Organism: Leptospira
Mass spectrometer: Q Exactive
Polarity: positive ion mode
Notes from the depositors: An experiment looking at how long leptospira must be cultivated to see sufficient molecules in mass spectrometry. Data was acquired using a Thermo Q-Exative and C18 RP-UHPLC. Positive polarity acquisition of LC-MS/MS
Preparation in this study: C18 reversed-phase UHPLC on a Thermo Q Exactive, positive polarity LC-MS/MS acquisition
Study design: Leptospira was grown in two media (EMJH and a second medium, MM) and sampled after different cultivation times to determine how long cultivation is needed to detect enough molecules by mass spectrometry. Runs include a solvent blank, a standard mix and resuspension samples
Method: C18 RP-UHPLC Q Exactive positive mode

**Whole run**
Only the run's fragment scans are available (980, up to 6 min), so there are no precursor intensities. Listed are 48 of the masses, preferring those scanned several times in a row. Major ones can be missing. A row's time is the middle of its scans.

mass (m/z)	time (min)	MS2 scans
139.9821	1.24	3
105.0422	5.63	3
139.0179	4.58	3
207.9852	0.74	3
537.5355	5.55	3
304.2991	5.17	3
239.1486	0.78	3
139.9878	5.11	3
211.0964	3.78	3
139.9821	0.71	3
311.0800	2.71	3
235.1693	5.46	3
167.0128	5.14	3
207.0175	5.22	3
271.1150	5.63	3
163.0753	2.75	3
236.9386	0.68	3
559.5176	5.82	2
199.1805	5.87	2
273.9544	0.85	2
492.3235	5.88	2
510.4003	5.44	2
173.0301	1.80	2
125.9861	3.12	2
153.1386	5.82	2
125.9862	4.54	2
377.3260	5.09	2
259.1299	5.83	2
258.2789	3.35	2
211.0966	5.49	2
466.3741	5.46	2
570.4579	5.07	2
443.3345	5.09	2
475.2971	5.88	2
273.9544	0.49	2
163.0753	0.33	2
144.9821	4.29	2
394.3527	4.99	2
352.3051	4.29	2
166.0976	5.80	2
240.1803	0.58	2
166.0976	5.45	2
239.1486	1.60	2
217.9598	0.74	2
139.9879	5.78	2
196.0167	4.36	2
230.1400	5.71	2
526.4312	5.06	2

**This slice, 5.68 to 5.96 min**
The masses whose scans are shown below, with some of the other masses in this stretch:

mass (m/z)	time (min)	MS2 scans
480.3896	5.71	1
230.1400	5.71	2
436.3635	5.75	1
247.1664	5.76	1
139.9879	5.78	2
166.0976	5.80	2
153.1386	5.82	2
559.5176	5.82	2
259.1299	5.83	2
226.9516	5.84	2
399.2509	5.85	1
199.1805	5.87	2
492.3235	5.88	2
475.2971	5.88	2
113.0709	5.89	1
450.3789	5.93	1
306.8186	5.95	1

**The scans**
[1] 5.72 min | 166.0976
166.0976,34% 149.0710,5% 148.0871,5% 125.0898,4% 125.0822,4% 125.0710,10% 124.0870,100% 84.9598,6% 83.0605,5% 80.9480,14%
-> Ion C8H12N3O+, likely [M+H]+ of C8H11N3O; structure open.
Candidates for C8H11N3O [M+H]+, with the chance of each: N-(2,5-dimethylpyrimidin-4-yl)acetamide, CC(=O)Nc1nc(C)ncc1C (in silico) (0.09); CC(=O)Nc1cnc(C)nc1C (in silico) (0.04); CC(=O)Nc1nc(C)cnc1C (in silico) (0.04); other (0.83)
Peak assignments: 166.0976 precursor; 149.0710 C8H9N2O+ loss of NH3; 148.0871 C8H10N3+ loss of H2O; 125.0710 C6H9N2O+ loss of C2H3N; 124.0870 C6H10N3+ loss of C2H2O; 83.0605 C4H7N2+ loss of C4H5NO

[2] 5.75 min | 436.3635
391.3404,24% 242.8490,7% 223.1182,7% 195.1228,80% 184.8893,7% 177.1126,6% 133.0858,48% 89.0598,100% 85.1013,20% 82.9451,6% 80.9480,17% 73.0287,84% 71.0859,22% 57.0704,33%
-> Ion C23H50NO6+, likely [M+NH4]+ of C23H46O6; structure open. Likely class: Carboxylic acids and derivatives.
Candidates for C23H46O6 [M+NH4]+, with the chance of each: CCCCCCCCCCCCCCOCCOCCOCCOCCOC=O (in silico) (0.21); other (0.79)
Peak assignments: 391.3404 C22H47O5+ loss of CH3NO; 223.1182 C9H19O6+; 195.1228 C8H19O5+; 85.1013 C6H13+; 73.0287 C3H5O2+; 71.0859 C5H11+; 57.0704 C4H9+

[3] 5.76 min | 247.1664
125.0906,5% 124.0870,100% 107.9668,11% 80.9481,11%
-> Tentative composition C12H19N6+. Another ion of the same compound would help confirm this.
Peak assignments: 124.0870 C6H10N3+ loss of C6H9N3

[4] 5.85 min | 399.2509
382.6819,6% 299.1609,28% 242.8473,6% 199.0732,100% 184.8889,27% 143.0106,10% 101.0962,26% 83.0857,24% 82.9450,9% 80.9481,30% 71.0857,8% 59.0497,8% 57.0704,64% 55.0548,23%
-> Tri(butoxyethyl)phosphate, CCCCOCCOP(=O)(OCCOCCCC)OCCOCCCC or a close isomer (C18H39O7P, [M+H]+). Likely class: Organic phosphoric acids and derivatives.
Candidates for C18H39O7P [M+H]+, with the chance of each: Tri(butoxyethyl)phosphate, CCCCOCCOP(=O)(OCCOCCCC)OCCOCCCC (0.47); other (0.53)
Peak assignments: 299.1609 C12H28O6P+ loss of C6H12O; 199.0732 C6H16O5P+; 143.0106 C2H8O5P+; 101.0962 C6H13O+; 83.0857 C6H11+; 71.0857 C5H11+; 59.0497 C3H7O+; 57.0704 C4H9+; 55.0548 C4H7+

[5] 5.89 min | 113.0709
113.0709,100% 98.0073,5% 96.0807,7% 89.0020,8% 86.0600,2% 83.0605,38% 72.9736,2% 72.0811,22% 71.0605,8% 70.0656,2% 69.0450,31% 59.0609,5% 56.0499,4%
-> The ion is C5H9N2O+.
Candidates for C5H8N2O [M+H]+, with the chance of each: OCCn1ccnc1 (0.14); other (0.86)
Peak assignments: 113.0709 precursor; 86.0600 C4H8NO+ loss of HCN; 83.0605 C4H7N2+ loss of CH2O; 71.0605 C3H7N2+ loss of C2H2O; 70.0656 C4H8N+ loss of HNCO; 69.0450 C3H5N2+ loss of C2H4O; 59.0609 C2H7N2+ loss of C3H2O; 56.0499 C3H6N+ loss of C2H3NO

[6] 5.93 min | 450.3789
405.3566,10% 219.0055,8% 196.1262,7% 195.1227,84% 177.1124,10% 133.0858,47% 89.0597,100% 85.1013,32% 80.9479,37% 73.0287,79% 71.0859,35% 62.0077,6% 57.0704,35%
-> Ion C24H52NO6+, likely [M+NH4]+ of C24H48O6; structure open.
Candidates for C24H48O6 [M+NH4]+, with the chance of each: CCCCCCCCCCCCCCCOCCOCCOCCOCCOC=O (in silico) (0.20); other (0.80)
Peak assignments: 405.3566 C23H49O5+ loss of CH3NO; 195.1227 C8H19O5+; 85.1013 C6H13+; 73.0287 C3H5O2+; 71.0859 C5H11+; 57.0704 C4H9+

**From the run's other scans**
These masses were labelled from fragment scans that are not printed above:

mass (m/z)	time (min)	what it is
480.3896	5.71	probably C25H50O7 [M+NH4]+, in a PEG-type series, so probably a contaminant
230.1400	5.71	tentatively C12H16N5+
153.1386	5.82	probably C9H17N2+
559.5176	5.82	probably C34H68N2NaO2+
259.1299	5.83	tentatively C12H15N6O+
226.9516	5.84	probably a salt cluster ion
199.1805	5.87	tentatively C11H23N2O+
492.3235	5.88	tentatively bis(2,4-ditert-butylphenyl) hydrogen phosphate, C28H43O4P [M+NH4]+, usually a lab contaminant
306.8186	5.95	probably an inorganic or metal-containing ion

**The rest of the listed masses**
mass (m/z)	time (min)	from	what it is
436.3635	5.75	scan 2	probably C23H46O6 [M+NH4]+, in a PEG-type series, so probably a contaminant
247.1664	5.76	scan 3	tentatively C12H19N6+
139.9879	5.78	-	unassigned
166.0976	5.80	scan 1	probably C8H11N3O [M+H]+
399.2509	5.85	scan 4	Tri(butoxyethyl)phosphate or an isomer, C18H39O7P [M+H]+, usually a lab contaminant
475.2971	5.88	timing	probably [M+H]+ of the molecule that gives 492.3235 (C28H43O4P), usually a lab contaminant
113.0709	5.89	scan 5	C5H9N2O+
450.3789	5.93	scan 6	probably C24H48O6 [M+NH4]+

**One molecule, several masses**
- At 5.88 min, 2 masses probably come from one molecule, tentatively bis(2,4-ditert-butylphenyl) hydrogen phosphate (C28H43O4P), usually a lab contaminant: 492.3235 [M+NH4]+ and 475.2971 [M+H]+.